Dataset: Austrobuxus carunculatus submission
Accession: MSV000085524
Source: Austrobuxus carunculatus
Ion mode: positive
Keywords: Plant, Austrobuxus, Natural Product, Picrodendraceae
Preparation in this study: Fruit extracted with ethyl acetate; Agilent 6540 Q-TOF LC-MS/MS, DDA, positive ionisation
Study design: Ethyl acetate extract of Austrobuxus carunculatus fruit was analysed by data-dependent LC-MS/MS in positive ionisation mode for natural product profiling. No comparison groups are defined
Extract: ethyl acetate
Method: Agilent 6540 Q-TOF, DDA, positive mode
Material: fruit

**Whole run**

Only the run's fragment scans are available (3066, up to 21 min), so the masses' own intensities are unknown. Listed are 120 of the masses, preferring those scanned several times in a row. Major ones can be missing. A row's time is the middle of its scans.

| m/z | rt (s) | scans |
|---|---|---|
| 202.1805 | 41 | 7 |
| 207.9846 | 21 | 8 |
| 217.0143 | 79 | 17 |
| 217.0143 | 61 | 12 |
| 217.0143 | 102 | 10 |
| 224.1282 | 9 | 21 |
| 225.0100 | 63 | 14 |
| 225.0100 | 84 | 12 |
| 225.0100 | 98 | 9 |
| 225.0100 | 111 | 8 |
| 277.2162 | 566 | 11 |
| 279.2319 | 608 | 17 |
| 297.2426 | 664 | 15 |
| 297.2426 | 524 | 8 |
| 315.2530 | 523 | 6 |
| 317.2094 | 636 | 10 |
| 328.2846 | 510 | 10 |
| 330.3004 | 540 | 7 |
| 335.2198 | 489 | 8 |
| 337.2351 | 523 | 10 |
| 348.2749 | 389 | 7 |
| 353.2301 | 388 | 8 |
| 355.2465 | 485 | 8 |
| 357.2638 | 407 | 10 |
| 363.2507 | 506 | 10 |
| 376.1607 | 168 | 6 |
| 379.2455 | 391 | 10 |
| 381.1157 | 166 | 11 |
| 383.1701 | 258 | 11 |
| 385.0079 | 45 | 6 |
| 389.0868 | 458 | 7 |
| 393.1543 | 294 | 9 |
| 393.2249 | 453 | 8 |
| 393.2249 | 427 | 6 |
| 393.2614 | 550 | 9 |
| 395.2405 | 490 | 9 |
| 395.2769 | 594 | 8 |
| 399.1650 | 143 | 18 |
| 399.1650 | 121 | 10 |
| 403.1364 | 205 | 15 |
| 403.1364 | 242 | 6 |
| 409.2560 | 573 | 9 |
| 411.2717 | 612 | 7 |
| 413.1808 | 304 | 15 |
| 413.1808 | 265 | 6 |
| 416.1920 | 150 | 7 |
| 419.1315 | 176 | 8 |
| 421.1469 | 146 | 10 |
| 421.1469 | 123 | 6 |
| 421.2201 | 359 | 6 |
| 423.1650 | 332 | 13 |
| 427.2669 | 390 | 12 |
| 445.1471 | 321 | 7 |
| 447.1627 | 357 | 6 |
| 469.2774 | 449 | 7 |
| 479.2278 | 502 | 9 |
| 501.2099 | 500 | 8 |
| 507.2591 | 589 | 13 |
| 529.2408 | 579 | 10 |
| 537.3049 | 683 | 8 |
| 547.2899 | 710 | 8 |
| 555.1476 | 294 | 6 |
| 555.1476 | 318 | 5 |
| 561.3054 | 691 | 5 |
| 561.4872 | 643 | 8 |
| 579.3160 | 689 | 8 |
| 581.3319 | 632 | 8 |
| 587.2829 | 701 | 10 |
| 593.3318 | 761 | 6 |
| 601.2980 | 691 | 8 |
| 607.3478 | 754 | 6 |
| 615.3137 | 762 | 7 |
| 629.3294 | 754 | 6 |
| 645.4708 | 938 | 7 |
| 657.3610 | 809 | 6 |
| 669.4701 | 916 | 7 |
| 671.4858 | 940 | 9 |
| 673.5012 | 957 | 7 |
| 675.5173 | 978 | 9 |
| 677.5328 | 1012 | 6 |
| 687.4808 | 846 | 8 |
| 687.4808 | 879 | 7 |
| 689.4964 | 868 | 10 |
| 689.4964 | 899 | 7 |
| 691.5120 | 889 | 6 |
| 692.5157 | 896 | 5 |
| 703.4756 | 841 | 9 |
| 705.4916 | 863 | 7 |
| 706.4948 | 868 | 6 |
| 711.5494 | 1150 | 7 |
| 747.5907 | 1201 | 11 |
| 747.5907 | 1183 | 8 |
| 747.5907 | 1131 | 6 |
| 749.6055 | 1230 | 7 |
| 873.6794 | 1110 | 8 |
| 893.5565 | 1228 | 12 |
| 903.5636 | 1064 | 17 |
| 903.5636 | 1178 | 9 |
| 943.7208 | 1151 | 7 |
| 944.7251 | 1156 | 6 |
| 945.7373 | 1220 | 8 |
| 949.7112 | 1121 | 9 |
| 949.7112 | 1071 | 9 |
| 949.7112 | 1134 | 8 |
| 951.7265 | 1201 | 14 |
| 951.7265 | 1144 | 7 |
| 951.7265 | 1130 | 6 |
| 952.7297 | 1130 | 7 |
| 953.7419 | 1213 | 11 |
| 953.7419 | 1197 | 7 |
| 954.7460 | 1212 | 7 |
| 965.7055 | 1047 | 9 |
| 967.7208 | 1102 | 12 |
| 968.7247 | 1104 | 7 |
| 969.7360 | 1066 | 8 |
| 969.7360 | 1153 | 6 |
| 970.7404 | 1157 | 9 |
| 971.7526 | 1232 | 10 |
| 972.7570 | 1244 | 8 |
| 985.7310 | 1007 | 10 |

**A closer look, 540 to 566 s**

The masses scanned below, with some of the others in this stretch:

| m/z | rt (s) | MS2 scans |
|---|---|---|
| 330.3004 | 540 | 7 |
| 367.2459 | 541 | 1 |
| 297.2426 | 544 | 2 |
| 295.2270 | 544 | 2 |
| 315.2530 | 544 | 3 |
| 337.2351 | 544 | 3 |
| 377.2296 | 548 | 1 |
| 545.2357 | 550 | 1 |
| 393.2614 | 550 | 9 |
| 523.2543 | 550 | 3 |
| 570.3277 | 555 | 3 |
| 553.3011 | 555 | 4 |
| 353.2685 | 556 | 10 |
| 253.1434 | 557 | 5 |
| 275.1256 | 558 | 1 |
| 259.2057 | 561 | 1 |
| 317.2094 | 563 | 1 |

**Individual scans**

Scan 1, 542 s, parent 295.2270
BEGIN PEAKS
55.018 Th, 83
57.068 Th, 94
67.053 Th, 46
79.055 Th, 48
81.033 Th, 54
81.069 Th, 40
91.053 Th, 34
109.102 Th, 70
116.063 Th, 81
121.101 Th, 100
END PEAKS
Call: Ion C18H31O3+, likely [M+H]+ of C18H30O3; structure open.
Annotated peaks:
m/z 55.018 C3H3O+
m/z 81.033 C5H5O+
m/z 81.069 C6H9+
m/z 109.102 C8H13+
m/z 121.101 C9H13+

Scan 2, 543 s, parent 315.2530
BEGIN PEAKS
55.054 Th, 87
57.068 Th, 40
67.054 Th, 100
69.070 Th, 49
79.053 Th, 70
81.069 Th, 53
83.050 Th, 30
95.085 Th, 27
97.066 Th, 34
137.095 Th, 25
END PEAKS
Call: Ion C18H35O4+, likely [M+H]+ of C18H34O4; structure open. Likely class: Fatty Acyls.
Annotated peaks:
m/z 55.054 C4H7+
m/z 67.054 C5H7+
m/z 69.070 C5H9+
m/z 79.053 C6H7+
m/z 81.069 C6H9+
m/z 83.050 C5H7O+
m/z 95.085 C7H11+
m/z 137.095 C9H13O+

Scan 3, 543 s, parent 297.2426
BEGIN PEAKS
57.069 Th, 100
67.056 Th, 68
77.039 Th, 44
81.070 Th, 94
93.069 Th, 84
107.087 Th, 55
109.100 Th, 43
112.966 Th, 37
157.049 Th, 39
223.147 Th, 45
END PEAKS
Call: Ion C18H33O3+, likely [M+H]+ of C18H32O3; structure open.
Annotated peaks:
m/z 57.069 C4H9+
m/z 77.039 C6H5+
m/z 81.070 C6H9+
m/z 93.069 C7H9+
m/z 109.100 C8H13+

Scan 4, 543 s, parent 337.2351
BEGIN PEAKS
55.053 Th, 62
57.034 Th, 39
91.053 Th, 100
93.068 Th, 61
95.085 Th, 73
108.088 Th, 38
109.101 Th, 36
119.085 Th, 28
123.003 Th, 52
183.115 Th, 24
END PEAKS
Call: Elutes with scan 2, and together they fit one molecule, C18H34O4, as [M+H]+ there and [M+Na]+ here. So this ion is probably C18H34NaO4+.
Annotated peaks:
m/z 57.034 C3H5O+
m/z 91.053 C7H7+
m/z 95.085 C7H11+
m/z 109.101 C8H13+
m/z 119.085 C9H11+

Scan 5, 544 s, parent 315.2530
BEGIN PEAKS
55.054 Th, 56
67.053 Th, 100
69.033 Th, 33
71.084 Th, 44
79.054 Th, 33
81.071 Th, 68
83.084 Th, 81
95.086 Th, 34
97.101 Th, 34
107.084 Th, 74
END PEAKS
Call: Ion C18H35O4+, likely [M+H]+ of C18H34O4; structure open. A better scan would help confirm this.
Ranked candidates for C18H34O4 [M+H]+:
Dibutyl sebacate, CCCCOC(=O)CCCCCCCCC(=O)OCCCC, p=0.19
none of these, p=0.81
Annotated peaks:
m/z 55.054 C4H7+
m/z 67.053 C5H7+
m/z 69.033 C4H5O+
m/z 79.054 C6H7+
m/z 81.071 C6H9+
m/z 95.086 C7H11+
m/z 97.101 C7H13+
m/z 107.084 C8H11+

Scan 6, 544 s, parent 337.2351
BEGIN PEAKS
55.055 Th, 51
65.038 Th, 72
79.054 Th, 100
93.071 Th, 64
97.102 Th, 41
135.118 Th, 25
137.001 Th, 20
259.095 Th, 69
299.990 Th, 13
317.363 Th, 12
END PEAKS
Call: Elutes with scan 2, and together they fit one molecule, C18H34O4, as [M+H]+ there and [M+Na]+ here. That would make the ion C18H34NaO4+.
Annotated peaks:
m/z 55.055 C4H7+
m/z 65.038 C5H5+
m/z 79.054 C6H7+
m/z 97.102 C7H13+

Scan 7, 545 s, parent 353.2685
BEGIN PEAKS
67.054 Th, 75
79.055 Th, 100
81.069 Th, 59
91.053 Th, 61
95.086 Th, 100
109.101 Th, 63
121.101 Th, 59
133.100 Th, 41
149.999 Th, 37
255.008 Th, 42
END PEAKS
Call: Probably MG 18:3, C21H36O4, as [M+H]+.
Annotated peaks:
m/z 67.054 C5H7+
m/z 79.055 C6H7+
m/z 81.069 C6H9+
m/z 95.086 C7H11+
m/z 109.101 C8H13+
m/z 121.101 C9H13+
m/z 133.100 C10H13+

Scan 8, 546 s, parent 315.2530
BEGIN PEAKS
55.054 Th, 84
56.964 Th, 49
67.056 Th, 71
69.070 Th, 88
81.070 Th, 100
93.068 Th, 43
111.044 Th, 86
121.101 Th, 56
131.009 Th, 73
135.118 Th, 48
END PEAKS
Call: Ion C18H35O4+, likely [M+H]+ of C18H34O4; structure open.
Ranked candidates for C18H34O4 [M+H]+:
Dibutyl sebacate, CCCCOC(=O)CCCCCCCCC(=O)OCCCC, p=0.21
none of these, p=0.79
Annotated peaks:
m/z 55.054 C4H7+
m/z 69.070 C5H9+
m/z 81.070 C6H9+
m/z 111.044 C6H7O2+
m/z 121.101 C9H13+

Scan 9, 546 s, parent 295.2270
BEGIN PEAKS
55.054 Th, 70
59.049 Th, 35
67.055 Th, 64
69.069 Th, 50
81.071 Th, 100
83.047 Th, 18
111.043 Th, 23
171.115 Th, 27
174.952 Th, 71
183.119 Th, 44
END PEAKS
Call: Composition C18H31O3+; not identified further.

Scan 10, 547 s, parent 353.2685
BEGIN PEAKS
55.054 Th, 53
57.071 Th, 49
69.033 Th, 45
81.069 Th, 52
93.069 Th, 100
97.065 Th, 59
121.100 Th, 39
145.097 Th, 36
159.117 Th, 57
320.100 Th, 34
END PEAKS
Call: Composition C21H37O4+; not identified further.
Annotated peaks:
m/z 55.054 C4H7+
m/z 57.071 C4H9+
m/z 69.033 C4H5O+
m/z 93.069 C7H9+
m/z 97.065 C6H9O+
m/z 121.100 C9H13+
m/z 159.117 C12H15+

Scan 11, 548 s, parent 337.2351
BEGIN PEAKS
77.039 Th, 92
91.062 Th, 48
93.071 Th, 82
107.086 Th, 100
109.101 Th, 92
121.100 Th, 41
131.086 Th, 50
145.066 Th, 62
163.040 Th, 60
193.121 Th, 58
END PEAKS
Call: Comes out with scan 2, and the two masses fit one molecule, C18H34O4, as [M+H]+ there and [M+Na]+ here. So this ion is probably C18H34NaO4+.

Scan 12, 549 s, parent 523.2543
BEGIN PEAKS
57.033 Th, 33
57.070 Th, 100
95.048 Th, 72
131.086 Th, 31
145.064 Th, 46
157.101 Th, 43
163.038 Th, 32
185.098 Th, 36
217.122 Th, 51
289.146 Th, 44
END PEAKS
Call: Fragments with one fitting formula: 157.101 C12H13+, 131.086 C10H11+, 57.070 C4H9+.

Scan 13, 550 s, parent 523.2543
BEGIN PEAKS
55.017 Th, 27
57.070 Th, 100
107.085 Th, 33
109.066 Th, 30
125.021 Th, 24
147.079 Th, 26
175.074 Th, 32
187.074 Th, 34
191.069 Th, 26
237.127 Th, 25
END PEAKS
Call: Fragments with one fitting formula: 107.085 C8H11+, 57.070 C4H9+, 55.017 C3H3O+.

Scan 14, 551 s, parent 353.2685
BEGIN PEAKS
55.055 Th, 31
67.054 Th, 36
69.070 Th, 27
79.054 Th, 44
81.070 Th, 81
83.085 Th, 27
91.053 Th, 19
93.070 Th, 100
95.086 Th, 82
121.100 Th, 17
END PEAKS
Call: Probably MG 18:3, C21H36O4, as [M+H]+.
Annotated peaks:
m/z 55.055 C4H7+
m/z 67.054 C5H7+
m/z 69.070 C5H9+
m/z 79.054 C6H7+
m/z 81.070 C6H9+
m/z 83.085 C6H11+
m/z 93.070 C7H9+
m/z 95.086 C7H11+
m/z 121.100 C9H13+

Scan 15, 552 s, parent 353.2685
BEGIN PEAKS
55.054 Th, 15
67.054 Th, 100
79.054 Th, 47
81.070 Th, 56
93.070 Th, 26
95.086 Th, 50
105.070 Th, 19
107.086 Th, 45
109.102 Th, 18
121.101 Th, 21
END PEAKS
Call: Probably MG 18:3, C21H36O4, as [M+H]+.
Annotated peaks:
m/z 55.054 C4H7+
m/z 67.054 C5H7+
m/z 79.054 C6H7+
m/z 81.070 C6H9+
m/z 93.070 C7H9+
m/z 95.086 C7H11+
m/z 105.070 C8H9+
m/z 107.086 C8H11+
m/z 109.102 C8H13+
m/z 121.101 C9H13+

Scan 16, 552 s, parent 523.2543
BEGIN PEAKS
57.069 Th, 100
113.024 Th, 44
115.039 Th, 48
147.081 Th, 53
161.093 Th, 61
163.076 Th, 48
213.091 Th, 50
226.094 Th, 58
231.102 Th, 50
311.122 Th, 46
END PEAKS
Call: Fragments with one fitting formula: 115.039 C5H7O3+, 57.069 C4H9+.

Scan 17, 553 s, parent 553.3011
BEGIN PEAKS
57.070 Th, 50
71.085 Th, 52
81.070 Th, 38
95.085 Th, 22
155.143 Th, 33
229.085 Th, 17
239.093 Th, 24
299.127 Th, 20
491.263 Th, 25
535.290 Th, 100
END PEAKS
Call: Tentative composition C29H45O10+.
Annotated peaks:
m/z 57.070 C4H9+
m/z 71.085 C5H11+
m/z 81.070 C6H9+
m/z 95.085 C7H11+
m/z 155.143 C10H19O+
m/z 229.085 C14H13O3+
m/z 299.127 C18H19O4+
m/z 491.263 C27H39O8+
m/z 535.290 C29H43O9+

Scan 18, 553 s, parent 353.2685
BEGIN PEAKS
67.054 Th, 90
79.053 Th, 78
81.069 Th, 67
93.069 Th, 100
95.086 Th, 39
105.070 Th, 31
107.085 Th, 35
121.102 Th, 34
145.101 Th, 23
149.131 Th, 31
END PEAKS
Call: Probably MG 18:3, C21H36O4, as [M+H]+.
Annotated peaks:
m/z 67.054 C5H7+
m/z 79.053 C6H7+
m/z 81.069 C6H9+
m/z 93.069 C7H9+
m/z 95.086 C7H11+
m/z 105.070 C8H9+
m/z 107.085 C8H11+
m/z 121.102 C9H13+
m/z 145.101 C11H13+
m/z 149.131 C11H17+

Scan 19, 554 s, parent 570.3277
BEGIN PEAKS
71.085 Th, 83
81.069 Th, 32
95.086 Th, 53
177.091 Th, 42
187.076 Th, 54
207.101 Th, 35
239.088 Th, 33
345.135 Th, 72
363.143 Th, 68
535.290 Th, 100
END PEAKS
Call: Tentative composition C29H48NO10+. This ion alone may not settle the call.

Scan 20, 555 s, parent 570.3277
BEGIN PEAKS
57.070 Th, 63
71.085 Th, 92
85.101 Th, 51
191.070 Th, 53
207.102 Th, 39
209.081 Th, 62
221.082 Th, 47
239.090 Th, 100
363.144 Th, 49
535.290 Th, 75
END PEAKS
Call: Tentative composition C29H48NO10+.
Annotated peaks:
m/z 57.070 C4H9+
m/z 71.085 C5H11+
m/z 85.101 C6H13+
m/z 191.070 C11H11O3+
m/z 209.081 C11H13O4+
m/z 535.290 C29H43O9+

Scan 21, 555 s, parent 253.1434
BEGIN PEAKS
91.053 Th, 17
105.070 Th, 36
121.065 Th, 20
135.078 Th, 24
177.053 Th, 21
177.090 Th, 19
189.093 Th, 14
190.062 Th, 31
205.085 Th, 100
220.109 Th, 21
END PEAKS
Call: Ion C14H21O4+, likely [M+H]+ of C14H20O4; structure open. Likely class: Organooxygen compounds.
Annotated peaks:
m/z 91.053 C7H7+
m/z 105.070 C8H9+
m/z 121.065 C8H9O+
m/z 177.090 C11H13O2+
m/z 205.085 C12H13O3+
m/z 220.109 C13H16O3+•

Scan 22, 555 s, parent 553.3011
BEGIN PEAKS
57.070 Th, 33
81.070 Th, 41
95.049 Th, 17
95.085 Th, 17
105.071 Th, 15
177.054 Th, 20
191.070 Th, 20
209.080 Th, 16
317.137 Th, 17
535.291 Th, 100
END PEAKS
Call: Tentative composition C29H45O10+.
Annotated peaks:
m/z 57.070 C4H9+
m/z 81.070 C6H9+
m/z 95.049 C6H7O+
m/z 95.085 C7H11+
m/z 105.071 C8H9+
m/z 177.054 C10H9O3+
m/z 191.070 C11H11O3+
m/z 317.137 C18H21O5+
m/z 535.291 C29H43O9+

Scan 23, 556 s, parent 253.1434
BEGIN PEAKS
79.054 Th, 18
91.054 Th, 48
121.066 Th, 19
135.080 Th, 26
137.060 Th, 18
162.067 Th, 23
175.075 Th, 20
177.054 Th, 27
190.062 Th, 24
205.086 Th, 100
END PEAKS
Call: Ion C14H21O4+, likely [M+H]+ of C14H20O4; structure open.
Annotated peaks:
m/z 79.054 C6H7+
m/z 91.054 C7H7+
m/z 135.080 C9H11O+
m/z 137.060 C8H9O2+
m/z 162.067 C10H10O2+•
m/z 175.075 C11H11O2+
m/z 205.086 C12H13O3+

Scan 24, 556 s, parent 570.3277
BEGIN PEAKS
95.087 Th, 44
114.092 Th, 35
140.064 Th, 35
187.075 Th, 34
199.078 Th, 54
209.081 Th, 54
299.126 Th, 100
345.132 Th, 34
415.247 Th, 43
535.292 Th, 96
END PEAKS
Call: Tentative composition C29H48NO10+. This ion alone may not settle the call.

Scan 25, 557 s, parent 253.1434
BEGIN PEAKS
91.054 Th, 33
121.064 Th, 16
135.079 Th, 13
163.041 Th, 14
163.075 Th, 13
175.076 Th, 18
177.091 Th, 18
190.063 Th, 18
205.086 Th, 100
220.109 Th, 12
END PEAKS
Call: Ion C14H21O4+, likely [M+H]+ of C14H20O4; structure open.
Ranked candidates for C14H20O4 [M+H]+:
COc1cc(OC)c(C(=O)C(C)C)c(OC)c1C, p=0.06
COc1c(C)c(O)c(C(=O)C(C)C)c(OC)c1C, p=0.06
none of these, p=0.88
Annotated peaks:
m/z 91.054 C7H7+
m/z 121.064 C8H9O+
m/z 163.075 C10H11O2+
m/z 175.076 C11H11O2+
m/z 177.091 C11H13O2+
m/z 205.086 C12H13O3+
m/z 220.109 C13H16O3+•

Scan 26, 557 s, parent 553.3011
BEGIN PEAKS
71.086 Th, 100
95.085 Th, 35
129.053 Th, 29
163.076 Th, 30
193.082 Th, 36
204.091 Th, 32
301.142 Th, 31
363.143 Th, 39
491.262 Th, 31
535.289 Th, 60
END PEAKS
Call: Tentative composition C29H45O10+. A better scan would help confirm this.
Annotated peaks:
m/z 71.086 C5H11+
m/z 95.085 C7H11+
m/z 163.076 C10H11O2+
m/z 301.142 C18H21O4+
m/z 363.143 C19H23O7+
m/z 491.262 C27H39O8+
m/z 535.289 C29H43O9+

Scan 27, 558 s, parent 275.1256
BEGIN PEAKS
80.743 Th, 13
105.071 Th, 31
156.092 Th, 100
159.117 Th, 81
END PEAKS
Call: Elutes with scan 21, and together they fit one molecule, C14H20O4, as [M+H]+ there and [M+Na]+ here. So this ion is probably C14H20NaO4+.
Annotated peaks:
m/z 105.071 C8H9+
m/z 159.117 C12H15+

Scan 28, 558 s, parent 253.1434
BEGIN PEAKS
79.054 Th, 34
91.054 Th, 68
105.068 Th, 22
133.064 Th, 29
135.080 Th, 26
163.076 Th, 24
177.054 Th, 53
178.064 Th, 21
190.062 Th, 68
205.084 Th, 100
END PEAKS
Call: Tentative composition C14H21O4+.

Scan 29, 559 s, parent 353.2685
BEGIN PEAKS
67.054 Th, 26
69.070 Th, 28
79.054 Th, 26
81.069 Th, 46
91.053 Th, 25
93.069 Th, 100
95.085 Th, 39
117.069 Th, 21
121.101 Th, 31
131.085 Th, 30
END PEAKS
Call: Probably MG 18:3, C21H36O4, as [M+H]+.
Annotated peaks:
m/z 67.054 C5H7+
m/z 69.070 C5H9+
m/z 79.054 C6H7+
m/z 81.069 C6H9+
m/z 93.069 C7H9+
m/z 95.085 C7H11+
m/z 117.069 C9H9+
m/z 121.101 C9H13+
m/z 131.085 C10H11+

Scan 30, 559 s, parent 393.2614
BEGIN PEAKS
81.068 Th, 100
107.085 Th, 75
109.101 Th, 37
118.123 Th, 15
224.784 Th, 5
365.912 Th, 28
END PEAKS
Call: Fragments with one fitting formula: 118.123 C6H16NO+, 109.101 C8H13+, 107.085 C8H11+.

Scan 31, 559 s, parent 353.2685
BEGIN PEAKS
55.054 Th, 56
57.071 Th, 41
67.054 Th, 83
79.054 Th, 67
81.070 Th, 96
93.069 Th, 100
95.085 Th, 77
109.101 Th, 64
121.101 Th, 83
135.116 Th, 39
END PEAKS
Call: Probably MG 18:3, C21H36O4, as [M+H]+.
Annotated peaks:
m/z 55.054 C4H7+
m/z 67.054 C5H7+
m/z 79.054 C6H7+
m/z 81.070 C6H9+
m/z 93.069 C7H9+
m/z 95.085 C7H11+
m/z 109.101 C8H13+
m/z 121.101 C9H13+

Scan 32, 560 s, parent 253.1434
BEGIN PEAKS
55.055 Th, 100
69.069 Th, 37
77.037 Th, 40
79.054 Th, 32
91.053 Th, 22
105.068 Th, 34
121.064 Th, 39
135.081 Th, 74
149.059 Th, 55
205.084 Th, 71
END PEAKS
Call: Tentative composition C14H21O4+.

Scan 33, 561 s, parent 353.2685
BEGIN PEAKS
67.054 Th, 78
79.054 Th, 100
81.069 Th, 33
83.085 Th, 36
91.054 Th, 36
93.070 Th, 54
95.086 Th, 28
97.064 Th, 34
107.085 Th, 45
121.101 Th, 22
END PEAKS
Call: Probably MG 18:3, C21H36O4, as [M+H]+.
Annotated peaks:
m/z 67.054 C5H7+
m/z 79.054 C6H7+
m/z 83.085 C6H11+
m/z 91.054 C7H7+
m/z 93.070 C7H9+
m/z 95.086 C7H11+
m/z 97.064 C6H9O+
m/z 107.085 C8H11+
m/z 121.101 C9H13+

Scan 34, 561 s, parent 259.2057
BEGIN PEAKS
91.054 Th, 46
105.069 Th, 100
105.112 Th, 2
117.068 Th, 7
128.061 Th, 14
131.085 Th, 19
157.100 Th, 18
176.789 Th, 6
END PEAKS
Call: Ion C18H27O+, likely [M+H]+ of C18H26O; structure open.
Ranked candidates for C18H28O2 [M+H-H2O]+:
19 norandrosterone, CC12CCC3C4CCC(O)CC4CCC3C1CCC2=O, p=0.18
none of these, p=0.82
Annotated peaks:
m/z 91.054 C7H7+
m/z 105.069 C8H9+
m/z 128.061 C10H8+•
m/z 131.085 C10H11+

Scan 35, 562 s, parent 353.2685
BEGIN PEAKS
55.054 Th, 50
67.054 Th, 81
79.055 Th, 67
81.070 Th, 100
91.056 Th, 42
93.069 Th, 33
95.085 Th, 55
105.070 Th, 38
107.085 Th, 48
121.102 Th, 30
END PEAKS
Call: Probably MG 18:3, C21H36O4, as [M+H]+.
Annotated peaks:
m/z 55.054 C4H7+
m/z 67.054 C5H7+
m/z 79.055 C6H7+
m/z 81.070 C6H9+
m/z 95.085 C7H11+
m/z 105.070 C8H9+
m/z 107.085 C8H11+
m/z 121.102 C9H13+

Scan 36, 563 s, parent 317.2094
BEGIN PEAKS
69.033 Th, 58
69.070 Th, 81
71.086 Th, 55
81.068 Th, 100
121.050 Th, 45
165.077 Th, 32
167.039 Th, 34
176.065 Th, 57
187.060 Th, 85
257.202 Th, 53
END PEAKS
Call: Fragments with one fitting formula: 69.070 C5H9+.

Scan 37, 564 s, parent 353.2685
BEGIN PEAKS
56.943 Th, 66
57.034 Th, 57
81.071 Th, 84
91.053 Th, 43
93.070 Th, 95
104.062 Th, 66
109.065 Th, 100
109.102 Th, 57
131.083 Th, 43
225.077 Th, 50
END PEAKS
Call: Composition C21H37O4+; not identified further.
Annotated peaks:
m/z 57.034 C3H5O+
m/z 81.071 C6H9+
m/z 93.070 C7H9+
m/z 104.062 C8H8+•
m/z 109.065 C7H9O+
m/z 109.102 C8H13+

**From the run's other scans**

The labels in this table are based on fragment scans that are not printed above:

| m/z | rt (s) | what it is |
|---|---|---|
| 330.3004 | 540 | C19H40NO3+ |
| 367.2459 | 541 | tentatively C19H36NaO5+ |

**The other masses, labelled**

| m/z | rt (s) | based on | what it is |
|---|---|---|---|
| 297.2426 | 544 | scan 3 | probably C18H32O3 [M+H]+ |
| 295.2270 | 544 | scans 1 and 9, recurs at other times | probably C18H30O3 [M+H]+ (perhaps background, or a peak's tail) |
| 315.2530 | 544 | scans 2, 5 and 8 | probably C18H34O4 [M+H]+ |
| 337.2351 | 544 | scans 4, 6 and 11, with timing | probably [M+Na]+ of the molecule that gives 315.2530 (C18H34O4) |
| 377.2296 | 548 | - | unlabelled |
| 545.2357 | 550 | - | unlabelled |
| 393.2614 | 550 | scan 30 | unlabelled |
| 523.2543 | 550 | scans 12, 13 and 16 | unlabelled |
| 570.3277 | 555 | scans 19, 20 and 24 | tentatively C29H48NO10+ |
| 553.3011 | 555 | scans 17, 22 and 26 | tentatively C29H45O10+ |
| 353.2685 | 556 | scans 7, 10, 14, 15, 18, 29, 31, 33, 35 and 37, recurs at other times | likely MG 18:3, C21H36O4 [M+H]+ (perhaps background, or a peak's tail) |
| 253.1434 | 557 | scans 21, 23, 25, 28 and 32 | probably C14H20O4 [M+H]+ |
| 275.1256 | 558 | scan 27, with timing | probably [M+Na]+ of the molecule that gives 253.1434 (C14H20O4) |
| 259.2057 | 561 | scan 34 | probably C18H26O [M+H]+ |
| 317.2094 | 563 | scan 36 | unlabelled |

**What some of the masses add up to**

- At 544 s, 2 masses probably come from one molecule, C18H34O4: 315.2530 [M+H]+ and 337.2351 [M+Na]+.
- At 557 s, 2 masses probably come from one molecule, C14H20O4: 253.1434 [M+H]+ and 275.1256 [M+Na]+.